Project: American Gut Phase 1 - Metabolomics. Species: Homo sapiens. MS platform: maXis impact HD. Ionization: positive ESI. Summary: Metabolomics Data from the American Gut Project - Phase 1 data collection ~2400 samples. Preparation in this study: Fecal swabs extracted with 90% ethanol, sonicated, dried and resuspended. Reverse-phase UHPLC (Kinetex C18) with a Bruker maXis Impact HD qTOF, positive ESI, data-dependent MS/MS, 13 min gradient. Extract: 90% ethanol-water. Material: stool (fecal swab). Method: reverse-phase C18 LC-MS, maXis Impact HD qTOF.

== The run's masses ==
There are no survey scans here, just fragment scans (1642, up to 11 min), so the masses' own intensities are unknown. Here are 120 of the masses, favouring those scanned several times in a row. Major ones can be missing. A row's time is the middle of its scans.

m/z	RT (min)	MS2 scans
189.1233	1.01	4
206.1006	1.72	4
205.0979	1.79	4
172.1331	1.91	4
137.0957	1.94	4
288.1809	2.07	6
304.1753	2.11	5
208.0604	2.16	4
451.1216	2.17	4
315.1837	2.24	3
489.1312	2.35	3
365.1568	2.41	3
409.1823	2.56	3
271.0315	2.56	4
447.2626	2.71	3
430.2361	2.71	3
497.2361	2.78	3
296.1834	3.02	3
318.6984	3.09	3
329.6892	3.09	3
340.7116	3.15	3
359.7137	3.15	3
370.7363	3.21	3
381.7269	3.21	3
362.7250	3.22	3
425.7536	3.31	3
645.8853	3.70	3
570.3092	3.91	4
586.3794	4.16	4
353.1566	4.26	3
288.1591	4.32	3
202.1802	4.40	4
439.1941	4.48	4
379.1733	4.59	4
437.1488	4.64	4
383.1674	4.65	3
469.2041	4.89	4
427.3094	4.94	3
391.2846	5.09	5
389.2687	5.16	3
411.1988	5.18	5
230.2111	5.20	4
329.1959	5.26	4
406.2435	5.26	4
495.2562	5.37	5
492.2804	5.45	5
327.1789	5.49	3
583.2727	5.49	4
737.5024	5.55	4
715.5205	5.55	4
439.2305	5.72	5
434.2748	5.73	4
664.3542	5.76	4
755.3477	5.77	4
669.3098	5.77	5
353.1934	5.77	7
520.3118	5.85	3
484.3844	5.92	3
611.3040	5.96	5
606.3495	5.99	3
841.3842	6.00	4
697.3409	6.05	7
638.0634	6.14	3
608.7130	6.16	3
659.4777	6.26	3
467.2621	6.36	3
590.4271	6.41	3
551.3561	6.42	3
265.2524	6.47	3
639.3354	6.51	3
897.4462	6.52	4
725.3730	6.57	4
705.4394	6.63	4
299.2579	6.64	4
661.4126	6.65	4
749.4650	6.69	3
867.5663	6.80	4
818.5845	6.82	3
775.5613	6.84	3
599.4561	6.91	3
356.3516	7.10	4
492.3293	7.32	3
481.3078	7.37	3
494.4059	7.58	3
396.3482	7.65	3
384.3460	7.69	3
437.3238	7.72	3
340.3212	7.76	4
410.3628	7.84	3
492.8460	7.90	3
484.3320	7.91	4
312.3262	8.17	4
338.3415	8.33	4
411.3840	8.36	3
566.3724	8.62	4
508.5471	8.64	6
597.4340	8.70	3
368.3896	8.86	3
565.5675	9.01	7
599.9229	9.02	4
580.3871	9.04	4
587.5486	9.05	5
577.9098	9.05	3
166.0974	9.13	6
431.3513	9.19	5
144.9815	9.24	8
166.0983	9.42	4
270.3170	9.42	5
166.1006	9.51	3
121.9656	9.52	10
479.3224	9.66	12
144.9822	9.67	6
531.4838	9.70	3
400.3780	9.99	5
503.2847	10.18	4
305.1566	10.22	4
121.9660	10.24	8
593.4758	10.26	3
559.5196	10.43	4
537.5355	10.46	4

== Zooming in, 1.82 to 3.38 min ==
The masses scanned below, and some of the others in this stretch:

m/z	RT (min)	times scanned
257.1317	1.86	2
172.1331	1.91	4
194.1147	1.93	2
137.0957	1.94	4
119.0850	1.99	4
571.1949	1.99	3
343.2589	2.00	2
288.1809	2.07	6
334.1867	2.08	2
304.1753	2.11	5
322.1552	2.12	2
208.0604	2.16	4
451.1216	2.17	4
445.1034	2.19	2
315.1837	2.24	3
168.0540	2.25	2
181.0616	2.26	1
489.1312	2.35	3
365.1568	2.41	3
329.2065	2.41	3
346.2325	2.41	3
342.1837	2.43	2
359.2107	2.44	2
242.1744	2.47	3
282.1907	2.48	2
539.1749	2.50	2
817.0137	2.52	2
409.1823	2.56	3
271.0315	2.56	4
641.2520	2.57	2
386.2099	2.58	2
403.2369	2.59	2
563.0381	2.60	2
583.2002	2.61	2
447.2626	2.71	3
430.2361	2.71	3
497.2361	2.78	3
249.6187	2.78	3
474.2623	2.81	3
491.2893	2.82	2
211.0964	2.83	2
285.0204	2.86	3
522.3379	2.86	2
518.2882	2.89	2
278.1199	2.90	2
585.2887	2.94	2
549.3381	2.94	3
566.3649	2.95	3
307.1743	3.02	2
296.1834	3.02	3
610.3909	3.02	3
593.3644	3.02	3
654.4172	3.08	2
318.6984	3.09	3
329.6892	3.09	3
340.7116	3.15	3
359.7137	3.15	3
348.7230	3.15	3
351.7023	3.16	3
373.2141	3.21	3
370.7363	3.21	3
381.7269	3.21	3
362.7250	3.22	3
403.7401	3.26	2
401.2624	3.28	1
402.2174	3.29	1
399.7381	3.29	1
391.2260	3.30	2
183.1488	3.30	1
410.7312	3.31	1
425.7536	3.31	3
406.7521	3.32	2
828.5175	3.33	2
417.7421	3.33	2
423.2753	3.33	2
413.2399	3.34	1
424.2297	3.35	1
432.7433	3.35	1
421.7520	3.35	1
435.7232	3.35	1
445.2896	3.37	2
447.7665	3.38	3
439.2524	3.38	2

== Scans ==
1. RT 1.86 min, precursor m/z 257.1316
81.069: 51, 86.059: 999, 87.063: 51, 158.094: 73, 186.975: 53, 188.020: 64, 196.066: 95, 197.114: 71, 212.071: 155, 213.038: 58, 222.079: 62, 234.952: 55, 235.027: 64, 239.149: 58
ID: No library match. Tentative formulas, best first: C12H21N2O2S+, score 0.17. Low-mass fragments fit 86.059 C4H8NO+, 81.069 C6H9+.

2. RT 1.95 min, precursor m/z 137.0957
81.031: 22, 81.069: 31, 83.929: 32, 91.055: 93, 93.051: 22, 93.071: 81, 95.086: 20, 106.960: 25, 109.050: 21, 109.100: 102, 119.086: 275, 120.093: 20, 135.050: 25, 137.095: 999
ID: Ion formula probably C9H13O+. A better scan would help confirm this.

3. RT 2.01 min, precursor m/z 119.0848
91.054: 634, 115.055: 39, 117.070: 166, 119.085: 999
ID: Ion formula probably C9H11+. A better scan would help confirm this.
Ranked candidates for C9H12O [M+H-H2O]+:
  2-Phenyl-2-propanol, CC(C)(O)c1ccccc1, p=0.17
  not listed, p=0.83

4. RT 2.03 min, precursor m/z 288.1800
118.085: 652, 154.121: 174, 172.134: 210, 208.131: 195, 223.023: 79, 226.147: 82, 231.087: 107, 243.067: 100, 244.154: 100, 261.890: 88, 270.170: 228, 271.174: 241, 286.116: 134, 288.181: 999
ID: Ion formula C14H26NO5+; adduct and structure open. A better scan would help confirm this.

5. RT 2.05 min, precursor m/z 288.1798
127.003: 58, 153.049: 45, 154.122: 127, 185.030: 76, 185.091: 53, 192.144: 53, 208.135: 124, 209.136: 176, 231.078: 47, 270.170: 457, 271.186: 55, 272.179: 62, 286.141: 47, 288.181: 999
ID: Ion formula C14H26NO5+; adduct and structure open. A better scan would help confirm this.

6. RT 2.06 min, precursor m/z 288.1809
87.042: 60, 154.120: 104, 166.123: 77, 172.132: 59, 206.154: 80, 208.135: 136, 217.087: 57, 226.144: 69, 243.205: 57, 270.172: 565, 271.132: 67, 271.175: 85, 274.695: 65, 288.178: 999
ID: Ion formula C14H26NO5+; adduct and structure open. A better scan would help confirm this.

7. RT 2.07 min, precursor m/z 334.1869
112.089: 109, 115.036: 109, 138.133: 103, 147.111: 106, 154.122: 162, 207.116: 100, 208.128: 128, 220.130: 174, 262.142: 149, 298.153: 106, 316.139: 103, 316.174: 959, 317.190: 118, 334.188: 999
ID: Ion C15H28NO7+, likely [M+H]+ of C15H27NO7; structure open. A better scan would help confirm this.

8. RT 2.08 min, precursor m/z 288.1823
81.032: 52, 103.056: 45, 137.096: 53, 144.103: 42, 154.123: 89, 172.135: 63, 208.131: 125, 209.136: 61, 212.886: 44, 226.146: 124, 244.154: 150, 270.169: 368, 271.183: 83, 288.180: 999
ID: Ion formula probably C14H26NO5+. A better scan would help confirm this.

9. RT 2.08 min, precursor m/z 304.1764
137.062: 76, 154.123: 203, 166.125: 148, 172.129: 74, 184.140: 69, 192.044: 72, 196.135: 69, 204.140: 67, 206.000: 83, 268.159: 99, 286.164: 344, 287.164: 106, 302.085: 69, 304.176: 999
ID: Ion formula probably C14H26NO6+. A better scan would help confirm this.

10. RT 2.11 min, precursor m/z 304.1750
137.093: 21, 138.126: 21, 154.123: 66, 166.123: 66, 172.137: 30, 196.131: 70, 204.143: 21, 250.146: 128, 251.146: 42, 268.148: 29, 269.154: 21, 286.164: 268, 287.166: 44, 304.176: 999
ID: Ion formula probably C14H26NO6+. A better scan would help confirm this.
Ranked candidates for C14H25NO6 [M+H]+:
  CC(C)CC1CC(=O)N(CC2(O)OCC(O)C(O)C2O)C1, p=0.19
  CCCCC1CCN(CC2(O)OCC(O)C(O)C2O)C1=O, p=0.08
  CC(C)CC1CCN(CC2(O)OCC(O)C(O)C2O)C1=O, p=0.06
  not listed, p=0.67

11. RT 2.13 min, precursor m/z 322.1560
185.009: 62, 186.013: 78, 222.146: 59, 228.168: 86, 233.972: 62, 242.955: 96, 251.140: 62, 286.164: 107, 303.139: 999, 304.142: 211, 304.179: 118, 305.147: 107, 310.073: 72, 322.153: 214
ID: Ion formula probably C19H20N3O2+. A better scan would help confirm this.

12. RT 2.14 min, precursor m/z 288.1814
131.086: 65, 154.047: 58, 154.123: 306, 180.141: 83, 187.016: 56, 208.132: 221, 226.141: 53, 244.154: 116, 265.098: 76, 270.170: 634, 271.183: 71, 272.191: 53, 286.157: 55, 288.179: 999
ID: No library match. Tentative formulas, best first: C14H26NO5+, score 0.82. The first would be C14H25NO5 as [M+H]+. If C14H26NO5+: fragment formulas: 270.170 C14H24NO4+, 154.123 C9H16NO+. Precursor loses H2O to 270.170.

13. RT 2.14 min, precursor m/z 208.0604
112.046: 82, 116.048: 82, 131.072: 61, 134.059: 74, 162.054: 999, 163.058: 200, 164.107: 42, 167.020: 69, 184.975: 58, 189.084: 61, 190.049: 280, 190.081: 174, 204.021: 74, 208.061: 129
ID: Ion C10H10NO4+, likely [M+H]+ of C10H9NO4; structure open. A better scan would help confirm this.

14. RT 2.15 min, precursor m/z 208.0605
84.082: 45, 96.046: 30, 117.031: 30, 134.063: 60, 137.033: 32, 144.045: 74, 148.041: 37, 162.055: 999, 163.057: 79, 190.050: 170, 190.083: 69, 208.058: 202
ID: Ion C10H10NO4+, likely [M+H]+ of C10H9NO4; structure open. A better scan would help confirm this.

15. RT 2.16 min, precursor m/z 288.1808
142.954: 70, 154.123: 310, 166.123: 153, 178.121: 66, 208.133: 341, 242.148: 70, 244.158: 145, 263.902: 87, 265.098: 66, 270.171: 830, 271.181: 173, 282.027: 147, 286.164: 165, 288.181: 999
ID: Ion formula probably C14H26NO5+.

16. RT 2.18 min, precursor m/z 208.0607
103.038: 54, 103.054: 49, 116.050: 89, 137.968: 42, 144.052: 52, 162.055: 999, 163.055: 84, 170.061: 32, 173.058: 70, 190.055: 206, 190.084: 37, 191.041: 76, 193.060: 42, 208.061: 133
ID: Ion C10H10NO4+, likely [M+H]+ of C10H9NO4; structure open. A better scan would help confirm this.

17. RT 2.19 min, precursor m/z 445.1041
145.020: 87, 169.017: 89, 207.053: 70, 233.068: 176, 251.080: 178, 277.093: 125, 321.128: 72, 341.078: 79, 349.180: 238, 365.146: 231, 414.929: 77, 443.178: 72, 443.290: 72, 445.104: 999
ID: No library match. No formula scored well. Precursor loses SO3 to 365.146.

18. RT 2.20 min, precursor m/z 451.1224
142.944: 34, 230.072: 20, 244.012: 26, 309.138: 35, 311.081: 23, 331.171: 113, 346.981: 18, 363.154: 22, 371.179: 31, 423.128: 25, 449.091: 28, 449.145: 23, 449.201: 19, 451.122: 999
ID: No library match. No formula scored well. Precursor loses CO to 423.128.

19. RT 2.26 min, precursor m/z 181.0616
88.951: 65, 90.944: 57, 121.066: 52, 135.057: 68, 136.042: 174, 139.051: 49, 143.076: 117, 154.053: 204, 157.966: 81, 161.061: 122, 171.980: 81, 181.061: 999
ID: Ion formula C8H9N2O3+; adduct and structure open. A better scan would help confirm this.

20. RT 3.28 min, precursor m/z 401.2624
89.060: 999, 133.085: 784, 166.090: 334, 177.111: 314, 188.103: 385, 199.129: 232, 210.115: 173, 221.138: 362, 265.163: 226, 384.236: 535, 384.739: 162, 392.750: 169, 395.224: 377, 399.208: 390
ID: Ion formula probably C20H37N2O6+. A better scan would help confirm this.

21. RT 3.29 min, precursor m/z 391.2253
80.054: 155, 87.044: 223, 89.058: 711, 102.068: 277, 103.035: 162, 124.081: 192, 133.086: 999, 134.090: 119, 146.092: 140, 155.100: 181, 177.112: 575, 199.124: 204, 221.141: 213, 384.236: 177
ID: Reads as magnesium adduct ion (MgC14H36N2O7Na+).

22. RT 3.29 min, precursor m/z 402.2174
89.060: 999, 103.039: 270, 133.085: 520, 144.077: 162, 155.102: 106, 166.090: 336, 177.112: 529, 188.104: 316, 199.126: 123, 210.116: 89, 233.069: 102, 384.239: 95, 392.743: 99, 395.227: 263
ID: Reads as magnesium adduct ion (MgC12H34N4O9+).

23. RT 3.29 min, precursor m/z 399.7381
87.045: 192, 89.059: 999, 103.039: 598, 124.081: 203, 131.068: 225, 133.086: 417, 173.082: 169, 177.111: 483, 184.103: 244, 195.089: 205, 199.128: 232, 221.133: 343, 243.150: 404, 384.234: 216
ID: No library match. No formula scored well. Low-mass fragments fit 133.086 C6H13O3+, 103.039 C4H7O3+, 89.059 C4H9O2+.

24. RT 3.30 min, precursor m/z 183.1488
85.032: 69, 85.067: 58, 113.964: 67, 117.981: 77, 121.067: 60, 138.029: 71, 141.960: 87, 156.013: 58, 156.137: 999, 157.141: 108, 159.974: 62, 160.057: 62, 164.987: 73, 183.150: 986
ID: Ion formula C10H19N2O+; adduct and structure open. A better scan would help confirm this. Some main peaks are unassigned, so the spectrum may be mixed.

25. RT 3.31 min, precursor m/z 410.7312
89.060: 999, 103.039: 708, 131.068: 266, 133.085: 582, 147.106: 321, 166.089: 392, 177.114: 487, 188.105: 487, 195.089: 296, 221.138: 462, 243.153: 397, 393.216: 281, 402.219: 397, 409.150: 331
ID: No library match. No formula scored well. Low-mass fragments fit 103.039 C4H7O3+, 89.060 C4H9O2+.

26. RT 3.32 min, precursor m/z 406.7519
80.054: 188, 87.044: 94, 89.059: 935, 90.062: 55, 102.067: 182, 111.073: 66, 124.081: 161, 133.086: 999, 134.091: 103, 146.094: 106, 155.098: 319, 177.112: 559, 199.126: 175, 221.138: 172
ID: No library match. No formula scored well. Low-mass fragments fit 133.086 C6H13O3+, 89.059 C4H9O2+, 87.044 C4H7O2+.

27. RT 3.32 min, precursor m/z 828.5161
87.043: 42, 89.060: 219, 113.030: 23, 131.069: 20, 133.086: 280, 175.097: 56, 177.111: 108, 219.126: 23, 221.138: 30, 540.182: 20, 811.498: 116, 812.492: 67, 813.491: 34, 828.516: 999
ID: Peaks explained: 177.111 C8H17O4+, 175.097 C8H15O4+, 133.086 C6H13O3+, 89.060 C4H9O2+. Tentatively OCCOCCOCCOCCOCCOCCOCCOCCOCCOCCOCCOCCOCCOCCOCCOCCOCCOCCO (C36H74O19, [M+NH4]+). Likely class: Organooxygen compounds.
Ranked candidates for C36H74O19 [M+NH4]+:
  OCCOCCOCCOCCOCCOCCOCCOCCOCCOCCOCCOCCOCCOCCOCCOCCOCCOCCO, p=0.62
  not listed, p=0.38

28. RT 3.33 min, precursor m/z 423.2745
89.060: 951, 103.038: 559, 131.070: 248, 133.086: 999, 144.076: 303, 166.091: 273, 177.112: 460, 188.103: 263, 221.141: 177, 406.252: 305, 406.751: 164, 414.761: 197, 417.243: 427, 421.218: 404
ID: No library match. No formula scored well. Low-mass fragments fit 131.070 C6H11O3+, 103.038 C4H7O3+, 89.060 C4H9O2+.

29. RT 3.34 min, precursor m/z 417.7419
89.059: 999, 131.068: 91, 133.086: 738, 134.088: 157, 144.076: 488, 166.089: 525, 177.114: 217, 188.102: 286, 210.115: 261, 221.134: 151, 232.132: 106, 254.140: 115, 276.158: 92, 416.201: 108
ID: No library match. No formula scored well. Low-mass fragments fit 144.076 C5H10N3O2+, 133.086 C6H13O3+, 89.059 C4H9O2+.

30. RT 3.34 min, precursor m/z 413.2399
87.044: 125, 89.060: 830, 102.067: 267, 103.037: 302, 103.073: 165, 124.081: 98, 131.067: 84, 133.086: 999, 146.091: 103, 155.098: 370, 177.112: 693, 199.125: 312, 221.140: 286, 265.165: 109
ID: Reads as magnesium adduct ion (MgC15H39N3O6S+).

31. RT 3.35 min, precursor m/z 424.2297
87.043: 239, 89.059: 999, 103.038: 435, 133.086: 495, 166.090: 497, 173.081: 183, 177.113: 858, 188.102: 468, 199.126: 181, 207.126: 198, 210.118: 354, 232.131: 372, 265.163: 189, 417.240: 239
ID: Reads as magnesium adduct ion (MgC16H37N4O5Cl+).

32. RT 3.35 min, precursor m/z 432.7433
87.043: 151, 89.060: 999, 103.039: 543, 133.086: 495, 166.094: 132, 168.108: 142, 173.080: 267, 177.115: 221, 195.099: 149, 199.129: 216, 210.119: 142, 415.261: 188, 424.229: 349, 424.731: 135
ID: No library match. No formula scored well. Low-mass fragments fit 133.086 C6H13O3+, 103.039 C4H7O3+, 89.060 C4H9O2+, 87.043 C4H7O2+.

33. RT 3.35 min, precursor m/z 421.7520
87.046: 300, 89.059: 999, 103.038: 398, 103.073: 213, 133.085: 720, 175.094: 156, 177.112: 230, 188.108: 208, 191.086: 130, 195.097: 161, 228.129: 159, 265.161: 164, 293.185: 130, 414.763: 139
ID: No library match. No formula scored well. Low-mass fragments fit 103.038 C4H7O3+, 89.059 C4H9O2+.

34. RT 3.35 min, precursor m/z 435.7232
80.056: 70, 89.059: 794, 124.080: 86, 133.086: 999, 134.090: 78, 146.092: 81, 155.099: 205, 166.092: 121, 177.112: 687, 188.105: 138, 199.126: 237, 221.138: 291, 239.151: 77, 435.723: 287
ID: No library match. No formula scored well. Low-mass fragments fit 146.092 C5H12N3O2+, 133.086 C6H13O3+, 89.059 C4H9O2+.

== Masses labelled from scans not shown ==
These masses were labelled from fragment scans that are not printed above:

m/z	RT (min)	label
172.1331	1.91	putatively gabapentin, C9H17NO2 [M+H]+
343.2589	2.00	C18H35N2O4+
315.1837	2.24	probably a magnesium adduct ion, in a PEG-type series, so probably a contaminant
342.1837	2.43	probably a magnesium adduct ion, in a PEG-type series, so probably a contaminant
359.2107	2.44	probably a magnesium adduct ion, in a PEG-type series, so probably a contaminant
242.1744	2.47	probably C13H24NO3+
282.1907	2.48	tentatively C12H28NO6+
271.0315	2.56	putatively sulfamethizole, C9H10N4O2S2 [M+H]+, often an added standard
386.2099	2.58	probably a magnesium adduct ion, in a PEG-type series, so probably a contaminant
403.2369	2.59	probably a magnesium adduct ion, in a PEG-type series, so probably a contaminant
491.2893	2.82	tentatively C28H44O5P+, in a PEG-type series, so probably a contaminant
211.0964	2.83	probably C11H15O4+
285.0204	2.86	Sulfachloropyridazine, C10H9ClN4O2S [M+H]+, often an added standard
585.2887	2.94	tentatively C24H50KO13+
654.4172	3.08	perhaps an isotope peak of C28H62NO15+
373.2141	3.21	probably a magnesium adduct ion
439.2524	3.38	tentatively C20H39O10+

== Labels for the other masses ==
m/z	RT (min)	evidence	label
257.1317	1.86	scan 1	no label
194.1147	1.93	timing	probably [M+Na]+ of the molecule that gives 172.1331 (putatively gabapentin)
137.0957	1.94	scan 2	tentatively C9H13O+
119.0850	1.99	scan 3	tentatively C9H11+
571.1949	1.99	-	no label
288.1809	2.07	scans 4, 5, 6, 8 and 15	probably C14H26NO5+
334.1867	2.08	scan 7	probably C15H27NO7 [M+H]+
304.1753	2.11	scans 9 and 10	tentatively C14H26NO6+
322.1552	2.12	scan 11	tentatively C19H20N3O2+
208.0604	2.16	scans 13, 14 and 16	probably C10H9NO4 [M+H]+
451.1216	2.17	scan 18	no label
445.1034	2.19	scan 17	no label
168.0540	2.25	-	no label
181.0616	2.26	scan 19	probably C8H9N2O3+
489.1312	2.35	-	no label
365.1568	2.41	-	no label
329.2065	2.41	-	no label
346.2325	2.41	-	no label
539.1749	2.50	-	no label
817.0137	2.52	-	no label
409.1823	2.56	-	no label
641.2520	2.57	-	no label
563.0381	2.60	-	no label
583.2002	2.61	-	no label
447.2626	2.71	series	probably an ethoxylated polymer, in a series 44.026 Da apart in neutral mass
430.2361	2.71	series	probably an ethoxylated polymer, in a series 44.026 Da apart in neutral mass
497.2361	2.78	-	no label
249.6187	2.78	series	probably an ethoxylated polymer, in a series 44.026 Da apart in neutral mass
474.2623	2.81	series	probably an ethoxylated polymer, in a series 44.026 Da apart in neutral mass
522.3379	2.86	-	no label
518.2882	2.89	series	probably an ethoxylated polymer, in a series 44.026 Da apart in neutral mass
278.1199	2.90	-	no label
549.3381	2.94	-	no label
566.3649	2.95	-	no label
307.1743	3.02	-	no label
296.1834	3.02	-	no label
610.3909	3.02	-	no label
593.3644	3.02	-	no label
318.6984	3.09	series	probably an ethoxylated polymer, in a series 44.026 Da apart in neutral mass
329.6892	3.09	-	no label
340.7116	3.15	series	probably an ethoxylated polymer, in a series 44.026 Da apart in neutral mass
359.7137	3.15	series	probably an ethoxylated polymer, in a series 44.026 Da apart in neutral mass
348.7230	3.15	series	probably an ethoxylated polymer, in a series 44.026 Da apart in neutral mass
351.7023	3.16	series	probably an ethoxylated polymer, in a series 44.026 Da apart in neutral mass
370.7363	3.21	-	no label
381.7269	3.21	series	probably an ethoxylated polymer, in a series 44.026 Da apart in neutral mass
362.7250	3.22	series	probably an ethoxylated polymer, in a series 44.026 Da apart in neutral mass
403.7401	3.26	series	probably an ethoxylated polymer, in a series 44.026 Da apart in neutral mass
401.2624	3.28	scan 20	tentatively C20H37N2O6+
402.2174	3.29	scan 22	probably a magnesium adduct ion
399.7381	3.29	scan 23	no label
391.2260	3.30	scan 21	probably a magnesium adduct ion, in a PEG-type series, so probably a contaminant
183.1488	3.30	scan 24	probably C10H19N2O+ (the spectrum may be mixed)
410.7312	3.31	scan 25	no label
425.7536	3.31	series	probably an ethoxylated polymer, in a series 44.026 Da apart in neutral mass
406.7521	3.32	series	probably an ethoxylated polymer, in a series 44.026 Da apart in neutral mass
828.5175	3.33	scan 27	tentatively OCCOCCOCCOCCOCCOCCOCCOCCOCCOCCOCCOCCOCCOCCOCCOCCOCCOCCO, C36H74O19 [M+NH4]+, usually a lab contaminant
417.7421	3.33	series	probably an ethoxylated polymer, in a series 44.026 Da apart in neutral mass
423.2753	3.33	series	probably an ethoxylated polymer, in a series 44.026 Da apart in neutral mass
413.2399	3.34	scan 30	probably a magnesium adduct ion, in a PEG-type series, so probably a contaminant
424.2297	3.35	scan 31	probably a magnesium adduct ion
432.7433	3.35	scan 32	no label
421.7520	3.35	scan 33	no label
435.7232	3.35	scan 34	no label
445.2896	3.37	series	probably an ethoxylated polymer, in a series 44.026 Da apart in neutral mass
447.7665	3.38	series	probably an ethoxylated polymer, in a series 44.026 Da apart in neutral mass

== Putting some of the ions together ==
- At 1.91 min, 2 masses probably come from one molecule, putatively gabapentin (C9H17NO2): 172.1331 [M+H]+ and 194.1147 [M+Na]+.